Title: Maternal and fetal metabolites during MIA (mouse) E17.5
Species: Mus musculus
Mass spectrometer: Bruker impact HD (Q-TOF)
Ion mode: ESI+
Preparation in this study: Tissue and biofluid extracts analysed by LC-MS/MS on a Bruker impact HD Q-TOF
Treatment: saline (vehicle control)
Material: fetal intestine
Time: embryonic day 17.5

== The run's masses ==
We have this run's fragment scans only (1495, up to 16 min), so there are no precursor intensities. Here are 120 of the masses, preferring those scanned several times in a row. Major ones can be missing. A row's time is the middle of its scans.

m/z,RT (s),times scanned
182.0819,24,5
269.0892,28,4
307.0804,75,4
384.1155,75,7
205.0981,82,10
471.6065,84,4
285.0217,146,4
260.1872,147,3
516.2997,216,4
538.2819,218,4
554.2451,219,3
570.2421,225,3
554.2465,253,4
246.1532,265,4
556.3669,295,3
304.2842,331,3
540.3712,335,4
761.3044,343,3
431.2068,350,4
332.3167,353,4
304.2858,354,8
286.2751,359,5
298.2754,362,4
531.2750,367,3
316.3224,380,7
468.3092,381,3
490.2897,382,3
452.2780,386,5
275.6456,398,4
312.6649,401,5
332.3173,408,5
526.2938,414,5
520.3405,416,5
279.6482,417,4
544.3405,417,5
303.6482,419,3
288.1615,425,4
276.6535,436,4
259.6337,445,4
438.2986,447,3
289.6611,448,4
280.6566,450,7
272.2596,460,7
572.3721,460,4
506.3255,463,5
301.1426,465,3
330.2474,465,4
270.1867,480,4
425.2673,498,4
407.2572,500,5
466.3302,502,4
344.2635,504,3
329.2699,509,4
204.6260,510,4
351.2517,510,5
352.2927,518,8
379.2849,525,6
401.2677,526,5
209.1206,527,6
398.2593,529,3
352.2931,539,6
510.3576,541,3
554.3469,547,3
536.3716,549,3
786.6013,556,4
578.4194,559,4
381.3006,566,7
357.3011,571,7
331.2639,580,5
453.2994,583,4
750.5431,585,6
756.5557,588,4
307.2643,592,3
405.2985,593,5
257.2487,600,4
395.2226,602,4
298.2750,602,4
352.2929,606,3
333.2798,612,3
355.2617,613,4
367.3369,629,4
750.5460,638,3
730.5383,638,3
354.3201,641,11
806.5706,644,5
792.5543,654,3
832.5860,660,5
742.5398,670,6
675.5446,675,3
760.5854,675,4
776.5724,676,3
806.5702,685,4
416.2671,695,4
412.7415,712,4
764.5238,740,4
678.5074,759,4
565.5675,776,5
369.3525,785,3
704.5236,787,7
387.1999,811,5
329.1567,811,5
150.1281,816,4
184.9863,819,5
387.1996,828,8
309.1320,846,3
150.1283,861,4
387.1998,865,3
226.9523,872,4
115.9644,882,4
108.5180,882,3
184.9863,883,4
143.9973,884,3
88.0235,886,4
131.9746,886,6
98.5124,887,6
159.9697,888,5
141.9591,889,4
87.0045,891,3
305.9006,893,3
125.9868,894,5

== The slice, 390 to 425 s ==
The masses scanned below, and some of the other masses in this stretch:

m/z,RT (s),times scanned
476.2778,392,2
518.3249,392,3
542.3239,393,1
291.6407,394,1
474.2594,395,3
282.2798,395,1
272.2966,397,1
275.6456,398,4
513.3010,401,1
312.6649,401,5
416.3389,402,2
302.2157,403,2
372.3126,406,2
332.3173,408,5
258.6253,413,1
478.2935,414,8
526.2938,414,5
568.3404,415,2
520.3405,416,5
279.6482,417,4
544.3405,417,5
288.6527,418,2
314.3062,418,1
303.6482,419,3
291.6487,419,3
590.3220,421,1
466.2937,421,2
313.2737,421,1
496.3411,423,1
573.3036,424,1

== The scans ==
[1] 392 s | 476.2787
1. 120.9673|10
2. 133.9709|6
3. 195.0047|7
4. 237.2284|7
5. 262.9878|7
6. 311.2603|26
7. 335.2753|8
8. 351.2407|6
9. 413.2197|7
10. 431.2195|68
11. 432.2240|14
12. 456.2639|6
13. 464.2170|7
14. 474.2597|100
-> The ion is C23H43NO7P+. This scan alone may not settle the call.

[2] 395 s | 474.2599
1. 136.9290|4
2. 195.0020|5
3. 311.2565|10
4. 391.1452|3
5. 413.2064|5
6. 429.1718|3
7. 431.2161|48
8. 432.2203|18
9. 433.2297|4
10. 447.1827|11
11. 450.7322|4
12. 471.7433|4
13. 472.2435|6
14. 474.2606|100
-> Best ion formula, uncertain: C21H42NNaO7P+.

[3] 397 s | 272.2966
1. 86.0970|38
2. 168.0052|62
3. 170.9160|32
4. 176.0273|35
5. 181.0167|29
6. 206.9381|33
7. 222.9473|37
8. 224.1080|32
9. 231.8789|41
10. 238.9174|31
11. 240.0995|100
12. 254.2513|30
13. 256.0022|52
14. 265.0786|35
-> Low-mass fragments fit 86.0970 C5H12N+. No formula scored well. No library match.

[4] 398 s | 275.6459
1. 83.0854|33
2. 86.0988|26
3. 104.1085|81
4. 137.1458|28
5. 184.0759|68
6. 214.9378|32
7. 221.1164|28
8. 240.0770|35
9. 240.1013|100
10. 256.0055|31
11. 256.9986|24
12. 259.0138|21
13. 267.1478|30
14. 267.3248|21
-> No formula scored well. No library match.

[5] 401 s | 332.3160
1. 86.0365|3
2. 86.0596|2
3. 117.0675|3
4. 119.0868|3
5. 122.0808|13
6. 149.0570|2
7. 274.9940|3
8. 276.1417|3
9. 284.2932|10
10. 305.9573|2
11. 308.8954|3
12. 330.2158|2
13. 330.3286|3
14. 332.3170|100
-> Best ion formula, uncertain: C19H42NO3+. This scan alone may not settle the call.

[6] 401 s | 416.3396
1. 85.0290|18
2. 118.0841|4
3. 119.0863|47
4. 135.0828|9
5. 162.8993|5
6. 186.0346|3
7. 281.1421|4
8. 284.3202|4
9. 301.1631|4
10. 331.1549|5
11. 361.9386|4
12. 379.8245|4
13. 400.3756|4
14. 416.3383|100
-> Low-mass fragments fit 119.0863 C9H11+, 85.0290 C4H5O2+. No formula scored well. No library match.

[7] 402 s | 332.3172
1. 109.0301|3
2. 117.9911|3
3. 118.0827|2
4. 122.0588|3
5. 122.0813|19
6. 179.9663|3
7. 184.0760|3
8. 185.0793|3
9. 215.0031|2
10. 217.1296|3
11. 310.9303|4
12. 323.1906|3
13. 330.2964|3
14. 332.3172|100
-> Best ion formula, uncertain: C19H42NO3+. This scan alone may not settle the call.

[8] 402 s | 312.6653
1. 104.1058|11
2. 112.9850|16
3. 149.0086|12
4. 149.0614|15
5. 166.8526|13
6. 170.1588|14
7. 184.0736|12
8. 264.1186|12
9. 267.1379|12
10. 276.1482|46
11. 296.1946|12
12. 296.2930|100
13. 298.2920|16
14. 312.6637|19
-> No formula scored well. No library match.

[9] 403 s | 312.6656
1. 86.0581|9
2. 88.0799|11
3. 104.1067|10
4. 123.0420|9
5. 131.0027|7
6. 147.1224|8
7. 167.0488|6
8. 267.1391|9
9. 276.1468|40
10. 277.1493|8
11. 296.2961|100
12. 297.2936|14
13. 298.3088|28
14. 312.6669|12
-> Low-mass fragments fit 104.1067 C5H14NO+. No formula scored well. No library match.

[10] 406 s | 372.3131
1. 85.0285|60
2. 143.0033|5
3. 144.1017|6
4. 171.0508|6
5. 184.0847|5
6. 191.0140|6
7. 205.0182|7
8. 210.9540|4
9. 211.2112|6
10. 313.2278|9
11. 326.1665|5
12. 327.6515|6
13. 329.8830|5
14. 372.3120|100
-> The ion is C21H42NO4+. This scan alone may not settle the call. (p = 0.97).
Peaks: 372.3120 C21H42NO4+ (precursor); 144.1017 C7H14NO2+; 85.0285 C4H5O2+

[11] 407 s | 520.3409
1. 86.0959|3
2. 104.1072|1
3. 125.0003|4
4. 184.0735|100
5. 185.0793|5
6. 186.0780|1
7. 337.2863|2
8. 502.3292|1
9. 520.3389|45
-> Ion C26H51NO7P+, likely [M+H]+ of C26H50NO7P; structure open. (p = 0.96). Class: Glycerophospholipids.
Peaks: 520.3389 C26H51NO7P+ (precursor); 184.0735 C5H15NO4P+; 125.0003 C2H6O4P+

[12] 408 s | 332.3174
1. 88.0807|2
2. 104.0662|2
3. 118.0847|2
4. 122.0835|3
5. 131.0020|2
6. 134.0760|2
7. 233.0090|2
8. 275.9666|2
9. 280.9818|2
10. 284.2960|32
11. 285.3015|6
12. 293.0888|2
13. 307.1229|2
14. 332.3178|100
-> Best ion formula, uncertain: C19H42NO3+. This scan alone may not settle the call. (p = 0.89).
Peaks: 332.3178 C19H42NO3+ (precursor); 284.2960 C18H38NO+ loss of CH4O2

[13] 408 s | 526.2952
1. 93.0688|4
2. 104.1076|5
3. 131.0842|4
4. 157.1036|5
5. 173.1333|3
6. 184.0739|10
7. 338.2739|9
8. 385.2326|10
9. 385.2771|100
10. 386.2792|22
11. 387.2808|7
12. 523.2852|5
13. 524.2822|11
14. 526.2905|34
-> The ion is C27H45NO7P+. (p = 1.00). Class: Glycerophospholipids.
Peaks: 526.2905 C27H45NO7P+ (precursor); 385.2771 C25H37O3+; 184.0739 C5H15NO4P+; 104.1076 C5H14NO+

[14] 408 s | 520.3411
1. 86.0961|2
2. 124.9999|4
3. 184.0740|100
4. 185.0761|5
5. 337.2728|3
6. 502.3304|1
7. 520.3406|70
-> Probably LPC 18:2, C26H50NO7P, as [M+H]+. (p = 0.84).
Peaks: 520.3406 C26H51NO7P+ (precursor); 184.0740 C5H15NO4P+; 124.9999 C2H6O4P+

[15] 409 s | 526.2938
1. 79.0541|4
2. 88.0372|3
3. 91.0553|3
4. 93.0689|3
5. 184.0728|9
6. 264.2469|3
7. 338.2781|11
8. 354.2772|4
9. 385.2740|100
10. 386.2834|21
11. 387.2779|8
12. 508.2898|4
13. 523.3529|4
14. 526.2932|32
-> The ion is C27H45NO7P+.

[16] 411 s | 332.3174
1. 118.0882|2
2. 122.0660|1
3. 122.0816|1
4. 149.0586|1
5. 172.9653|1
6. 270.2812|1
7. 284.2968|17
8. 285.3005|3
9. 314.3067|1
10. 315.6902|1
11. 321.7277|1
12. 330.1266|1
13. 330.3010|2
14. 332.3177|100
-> Best ion formula, uncertain: C19H42NO3+. This scan alone may not settle the call. (p = 0.90).
Peaks: 332.3177 C19H42NO3+ (precursor); 314.3067 C19H40NO2+ loss of H2O; 284.2968 C18H38NO+ loss of CH4O2

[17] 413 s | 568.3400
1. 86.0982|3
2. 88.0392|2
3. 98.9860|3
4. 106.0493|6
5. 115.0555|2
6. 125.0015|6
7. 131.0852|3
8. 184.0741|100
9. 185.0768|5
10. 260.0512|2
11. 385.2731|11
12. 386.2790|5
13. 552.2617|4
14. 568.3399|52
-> Probably LPC 22:6, C30H50NO7P, as [M+H]+. This scan alone may not settle the call. (p = 0.80).
Peaks: 568.3399 C30H51NO7P+ (precursor); 385.2731 C18H42O6P+; 184.0741 C5H15NO4P+

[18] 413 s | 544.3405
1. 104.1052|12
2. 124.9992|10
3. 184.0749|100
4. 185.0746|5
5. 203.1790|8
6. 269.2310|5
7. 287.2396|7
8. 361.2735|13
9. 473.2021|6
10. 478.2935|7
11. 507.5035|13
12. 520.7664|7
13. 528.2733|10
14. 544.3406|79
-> Ion C28H51NO7P+, likely [M+H]+ of C28H50NO7P; structure open. (p = 0.93). Class: Glycerophospholipids.
Peaks: 544.3406 C28H51NO7P+ (precursor); 478.2935 C23H45NO7P+ loss of C5H6; 287.2396 C20H31O+; 184.0749 C5H15NO4P+

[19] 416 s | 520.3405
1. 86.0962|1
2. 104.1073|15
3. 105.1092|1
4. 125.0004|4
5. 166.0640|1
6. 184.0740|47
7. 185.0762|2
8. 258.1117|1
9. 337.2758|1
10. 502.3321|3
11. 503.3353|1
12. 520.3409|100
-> Level 3: LPC 18:2 | C26H50NO7P | [M+H]+. Double-bond position and branching are not determined.
Peaks: 520.3409 C26H51NO7P+ (precursor); 502.3321 C26H49NO6P+ loss of H2O; 184.0740 C5H15NO4P+; 125.0004 C2H6O4P+; 104.1073 C5H14NO+

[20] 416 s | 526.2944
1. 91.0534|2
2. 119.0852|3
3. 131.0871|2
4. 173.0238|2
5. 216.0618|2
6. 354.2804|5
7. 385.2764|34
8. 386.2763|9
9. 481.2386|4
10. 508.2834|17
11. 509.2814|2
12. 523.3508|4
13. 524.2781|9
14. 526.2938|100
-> LPE 22:6, C27H44NO7P, [M+H]+; lysophosphatidylethanolamine by its class-specific fragments.
Peaks: 526.2938 C27H45NO7P+ (precursor); 508.2834 C27H43NO6P+ loss of H2O; 481.2386 C25H38O7P+ loss of C2H7N; 385.2764 C25H37O3+; 354.2804 C24H36NO+; 131.0871 C10H11+; 119.0852 C9H11+

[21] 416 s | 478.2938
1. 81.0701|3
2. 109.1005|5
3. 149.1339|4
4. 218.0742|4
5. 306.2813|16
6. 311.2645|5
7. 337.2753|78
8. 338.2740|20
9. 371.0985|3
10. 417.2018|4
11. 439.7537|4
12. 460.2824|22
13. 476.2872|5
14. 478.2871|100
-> lysophosphatidylethanolamine; LPE 18:2; C23H44NO7P; [M+H]+.
Peaks: 460.2824 C23H43NO6P+ loss of H2O; 337.2753 C21H37O3+; 306.2813 C20H36NO+; 149.1339 C11H17+; 81.0701 C6H9+

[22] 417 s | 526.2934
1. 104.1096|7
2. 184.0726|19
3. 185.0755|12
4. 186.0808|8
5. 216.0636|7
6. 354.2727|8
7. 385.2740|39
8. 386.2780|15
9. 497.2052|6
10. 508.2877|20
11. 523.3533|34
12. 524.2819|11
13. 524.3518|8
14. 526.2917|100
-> Formula only (level 4): ion C27H45NO7P+; adduct uncertain.
Peaks: 526.2917 C27H45NO7P+ (precursor); 216.0636 C5H15NO6P+

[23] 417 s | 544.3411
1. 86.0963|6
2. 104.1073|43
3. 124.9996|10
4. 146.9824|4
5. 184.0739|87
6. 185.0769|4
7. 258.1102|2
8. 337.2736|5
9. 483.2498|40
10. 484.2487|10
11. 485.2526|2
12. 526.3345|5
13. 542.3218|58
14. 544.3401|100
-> [M+H]+ of LPC 20:4, C28H50NO7P. (p = 0.93).
Peaks: 544.3401 C28H51NO7P+ (precursor); 526.3345 C28H49NO6P+ loss of H2O; 184.0739 C5H15NO4P+; 124.9996 C2H6O4P+; 104.1073 C5H14NO+; 86.0963 C5H12N+

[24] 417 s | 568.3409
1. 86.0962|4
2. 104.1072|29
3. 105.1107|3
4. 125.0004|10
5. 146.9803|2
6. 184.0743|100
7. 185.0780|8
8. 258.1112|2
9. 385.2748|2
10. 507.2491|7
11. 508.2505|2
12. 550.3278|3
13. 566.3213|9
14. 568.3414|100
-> [M+H]+ of LPC 22:6, C30H50NO7P (rule-based lipid annotation).
Peaks: 568.3414 C30H51NO7P+ (precursor); 184.0743 C5H15NO4P+; 125.0004 C2H6O4P+; 104.1072 C5H14NO+; 86.0962 C5H12N+

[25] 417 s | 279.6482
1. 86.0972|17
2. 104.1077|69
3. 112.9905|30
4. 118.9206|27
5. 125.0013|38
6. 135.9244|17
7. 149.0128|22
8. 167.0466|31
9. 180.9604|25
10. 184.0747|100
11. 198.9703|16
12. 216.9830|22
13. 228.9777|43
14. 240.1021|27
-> No formula scored well. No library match.

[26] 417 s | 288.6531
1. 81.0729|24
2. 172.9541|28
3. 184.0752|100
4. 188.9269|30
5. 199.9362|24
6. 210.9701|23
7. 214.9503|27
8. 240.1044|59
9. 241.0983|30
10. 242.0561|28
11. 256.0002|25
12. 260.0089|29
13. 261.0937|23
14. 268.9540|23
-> No formula scored well. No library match.

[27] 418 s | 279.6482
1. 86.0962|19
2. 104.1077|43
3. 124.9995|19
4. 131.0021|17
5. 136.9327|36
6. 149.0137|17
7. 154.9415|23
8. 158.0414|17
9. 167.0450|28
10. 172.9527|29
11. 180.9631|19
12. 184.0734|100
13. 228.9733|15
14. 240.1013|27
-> No formula scored well. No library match.

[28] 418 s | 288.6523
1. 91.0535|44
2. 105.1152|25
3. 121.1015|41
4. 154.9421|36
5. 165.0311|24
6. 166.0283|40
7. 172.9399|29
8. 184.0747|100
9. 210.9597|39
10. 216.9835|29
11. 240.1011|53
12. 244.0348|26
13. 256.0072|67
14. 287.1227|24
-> No formula scored well. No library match.

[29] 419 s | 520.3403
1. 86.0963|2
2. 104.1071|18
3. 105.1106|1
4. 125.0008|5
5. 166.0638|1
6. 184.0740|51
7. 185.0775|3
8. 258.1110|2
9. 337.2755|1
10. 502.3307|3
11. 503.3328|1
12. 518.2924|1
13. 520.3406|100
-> lysophosphatidylcholine; LPC 18:2; C26H50NO7P; [M+H]+. Double-bond position and branching are not determined.
Peaks: 520.3406 C26H51NO7P+ (precursor); 502.3307 C26H49NO6P+ loss of H2O; 258.1110 C8H21NO6P+; 184.0740 C5H15NO4P+; 125.0008 C2H6O4P+; 104.1071 C5H14NO+

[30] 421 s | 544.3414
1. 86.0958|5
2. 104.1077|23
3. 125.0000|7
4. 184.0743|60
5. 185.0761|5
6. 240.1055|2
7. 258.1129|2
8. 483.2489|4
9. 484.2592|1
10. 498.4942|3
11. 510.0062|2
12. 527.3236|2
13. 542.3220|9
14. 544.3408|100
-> Level 3: LPC 20:4 | C28H50NO7P | [M+H]+. Double-bond position and branching are not determined.
Peaks: 544.3408 C28H51NO7P+ (precursor); 184.0743 C5H15NO4P+; 125.0000 C2H6O4P+; 104.1077 C5H14NO+

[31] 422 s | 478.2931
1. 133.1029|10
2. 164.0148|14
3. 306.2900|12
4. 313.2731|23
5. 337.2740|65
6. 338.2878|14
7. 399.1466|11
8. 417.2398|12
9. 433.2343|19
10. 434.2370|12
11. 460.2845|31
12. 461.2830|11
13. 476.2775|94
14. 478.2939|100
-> Fragments are those of a lysophosphatidylethanolamine. Mass fits LPE 18:2, C23H44NO7P, as [M+H]+.
Peaks: 478.2939 C23H45NO7P+ (precursor); 460.2845 C23H43NO6P+ loss of H2O; 337.2740 C21H37O3+

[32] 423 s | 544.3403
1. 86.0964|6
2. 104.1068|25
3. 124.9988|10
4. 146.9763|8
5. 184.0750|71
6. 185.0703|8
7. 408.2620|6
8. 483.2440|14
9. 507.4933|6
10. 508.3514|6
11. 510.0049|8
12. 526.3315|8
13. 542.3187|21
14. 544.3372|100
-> [M+H]+ of LPC 20:4, C28H50NO7P (rule-based lipid annotation).
Peaks: 544.3372 C28H51NO7P+ (precursor); 526.3315 C28H49NO6P+ loss of H2O; 184.0750 C5H15NO4P+; 104.1068 C5H14NO+; 86.0964 C5H12N+

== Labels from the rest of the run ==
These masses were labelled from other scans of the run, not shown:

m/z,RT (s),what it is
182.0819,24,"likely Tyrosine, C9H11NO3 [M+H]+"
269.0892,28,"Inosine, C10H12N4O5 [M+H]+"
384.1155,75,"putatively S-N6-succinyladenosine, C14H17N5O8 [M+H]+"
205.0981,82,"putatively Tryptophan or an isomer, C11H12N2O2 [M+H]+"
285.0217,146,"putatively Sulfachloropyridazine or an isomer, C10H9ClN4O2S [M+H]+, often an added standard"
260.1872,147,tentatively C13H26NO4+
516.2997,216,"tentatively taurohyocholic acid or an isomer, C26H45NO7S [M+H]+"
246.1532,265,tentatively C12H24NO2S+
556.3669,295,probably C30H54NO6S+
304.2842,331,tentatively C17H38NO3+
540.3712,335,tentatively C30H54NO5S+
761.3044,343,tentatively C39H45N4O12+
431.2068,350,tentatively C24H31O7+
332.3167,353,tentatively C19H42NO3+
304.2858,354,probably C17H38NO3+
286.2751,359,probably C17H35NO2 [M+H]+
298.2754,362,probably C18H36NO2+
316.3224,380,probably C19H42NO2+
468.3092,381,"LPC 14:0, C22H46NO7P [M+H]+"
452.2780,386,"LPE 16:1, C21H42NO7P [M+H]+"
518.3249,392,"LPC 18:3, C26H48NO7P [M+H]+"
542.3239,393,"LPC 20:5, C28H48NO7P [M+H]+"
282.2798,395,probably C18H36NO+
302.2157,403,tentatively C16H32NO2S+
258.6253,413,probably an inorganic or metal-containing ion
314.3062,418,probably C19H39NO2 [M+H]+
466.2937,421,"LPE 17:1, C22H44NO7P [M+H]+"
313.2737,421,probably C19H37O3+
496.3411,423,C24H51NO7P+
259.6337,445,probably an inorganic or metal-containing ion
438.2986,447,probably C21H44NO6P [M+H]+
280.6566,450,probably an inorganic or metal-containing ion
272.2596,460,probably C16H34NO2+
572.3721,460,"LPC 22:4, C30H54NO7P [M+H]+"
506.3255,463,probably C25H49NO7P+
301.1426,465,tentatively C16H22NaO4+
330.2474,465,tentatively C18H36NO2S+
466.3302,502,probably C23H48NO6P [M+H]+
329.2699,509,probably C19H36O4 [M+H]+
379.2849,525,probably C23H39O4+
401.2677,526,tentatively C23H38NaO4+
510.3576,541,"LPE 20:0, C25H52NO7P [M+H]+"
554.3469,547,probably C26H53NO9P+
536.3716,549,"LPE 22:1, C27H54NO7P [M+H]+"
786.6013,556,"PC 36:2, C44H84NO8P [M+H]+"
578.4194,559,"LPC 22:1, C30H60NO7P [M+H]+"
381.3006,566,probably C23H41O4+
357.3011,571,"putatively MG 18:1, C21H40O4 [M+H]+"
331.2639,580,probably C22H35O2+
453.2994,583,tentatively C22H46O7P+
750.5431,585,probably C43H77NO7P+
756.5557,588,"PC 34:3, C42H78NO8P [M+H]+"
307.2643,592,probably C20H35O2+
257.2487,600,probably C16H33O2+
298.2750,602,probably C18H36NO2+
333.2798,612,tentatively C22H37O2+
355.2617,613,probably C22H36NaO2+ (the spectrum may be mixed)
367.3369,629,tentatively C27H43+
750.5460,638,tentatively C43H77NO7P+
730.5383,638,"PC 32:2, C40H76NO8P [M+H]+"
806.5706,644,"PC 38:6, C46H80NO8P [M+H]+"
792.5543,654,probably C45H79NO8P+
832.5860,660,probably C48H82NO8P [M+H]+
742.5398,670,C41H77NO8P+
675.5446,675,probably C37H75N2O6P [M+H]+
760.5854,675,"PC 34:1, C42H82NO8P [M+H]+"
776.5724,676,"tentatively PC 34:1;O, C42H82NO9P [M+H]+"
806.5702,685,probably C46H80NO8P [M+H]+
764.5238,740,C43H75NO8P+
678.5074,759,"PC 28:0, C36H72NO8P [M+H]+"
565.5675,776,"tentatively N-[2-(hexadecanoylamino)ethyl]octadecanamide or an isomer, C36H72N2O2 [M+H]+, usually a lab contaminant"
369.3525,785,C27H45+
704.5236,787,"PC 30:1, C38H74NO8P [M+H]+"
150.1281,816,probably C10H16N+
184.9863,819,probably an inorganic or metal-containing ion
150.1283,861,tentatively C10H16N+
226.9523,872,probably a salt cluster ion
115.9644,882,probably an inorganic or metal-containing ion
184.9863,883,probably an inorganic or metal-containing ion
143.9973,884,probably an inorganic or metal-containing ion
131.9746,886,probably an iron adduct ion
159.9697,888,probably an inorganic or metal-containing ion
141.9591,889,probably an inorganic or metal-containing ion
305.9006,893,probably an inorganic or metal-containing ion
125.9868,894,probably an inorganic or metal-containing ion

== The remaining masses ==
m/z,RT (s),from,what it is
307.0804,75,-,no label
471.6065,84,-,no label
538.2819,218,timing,probably [M+Na]+ of the molecule that gives 516.2997 (tentatively taurohyocholic acid or an isomer)
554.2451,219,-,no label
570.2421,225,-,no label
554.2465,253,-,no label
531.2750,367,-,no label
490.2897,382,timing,probably [M+Na]+ of the molecule that gives 468.3092 (LPC 14:0)
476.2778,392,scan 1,probably C23H43NO7P+
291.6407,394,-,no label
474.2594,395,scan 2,tentatively C21H42NNaO7P+
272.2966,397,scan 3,no label
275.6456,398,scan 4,no label
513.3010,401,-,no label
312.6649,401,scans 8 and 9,no label
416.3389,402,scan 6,no label
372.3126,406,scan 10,probably C21H42NO4+
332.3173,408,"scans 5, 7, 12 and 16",tentatively C19H42NO3+
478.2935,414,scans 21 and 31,"LPE 18:2, C23H44NO7P [M+H]+"
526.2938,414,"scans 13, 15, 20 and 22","LPE 22:6, C27H44NO7P [M+H]+"
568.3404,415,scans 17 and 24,"likely LPC 22:6, C30H50NO7P [M+H]+"
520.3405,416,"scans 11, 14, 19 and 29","likely LPC 18:2, C26H50NO7P [M+H]+"
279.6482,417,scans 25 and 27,no label
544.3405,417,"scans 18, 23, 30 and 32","LPC 20:4, C28H50NO7P [M+H]+"
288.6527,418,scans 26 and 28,no label
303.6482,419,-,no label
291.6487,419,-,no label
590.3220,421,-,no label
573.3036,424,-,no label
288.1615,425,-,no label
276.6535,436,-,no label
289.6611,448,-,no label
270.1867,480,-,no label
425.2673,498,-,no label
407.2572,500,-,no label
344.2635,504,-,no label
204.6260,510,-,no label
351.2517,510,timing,probably [M+Na]+ of the molecule that gives 329.2699 (C19H36O4)
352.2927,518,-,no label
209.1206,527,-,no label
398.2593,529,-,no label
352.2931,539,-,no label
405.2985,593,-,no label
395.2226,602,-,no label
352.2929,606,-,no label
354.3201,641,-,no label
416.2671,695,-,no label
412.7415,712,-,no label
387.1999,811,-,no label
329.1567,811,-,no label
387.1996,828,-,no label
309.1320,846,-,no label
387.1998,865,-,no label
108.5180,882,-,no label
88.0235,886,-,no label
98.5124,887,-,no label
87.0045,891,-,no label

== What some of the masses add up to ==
- At 216 s, 2 masses probably come from one molecule, tentatively taurohyocholic acid or an isomer (C26H45NO7S): 516.2997 [M+H]+ and 538.2819 [M+Na]+.
- At 381 s, 2 masses probably come from one molecule, LPC 14:0 (C22H46NO7P): 468.3092 [M+H]+ and 490.2897 [M+Na]+.
- At 509 s, 2 masses probably come from one molecule, C19H36O4: 329.2699 [M+H]+ and 351.2517 [M+Na]+.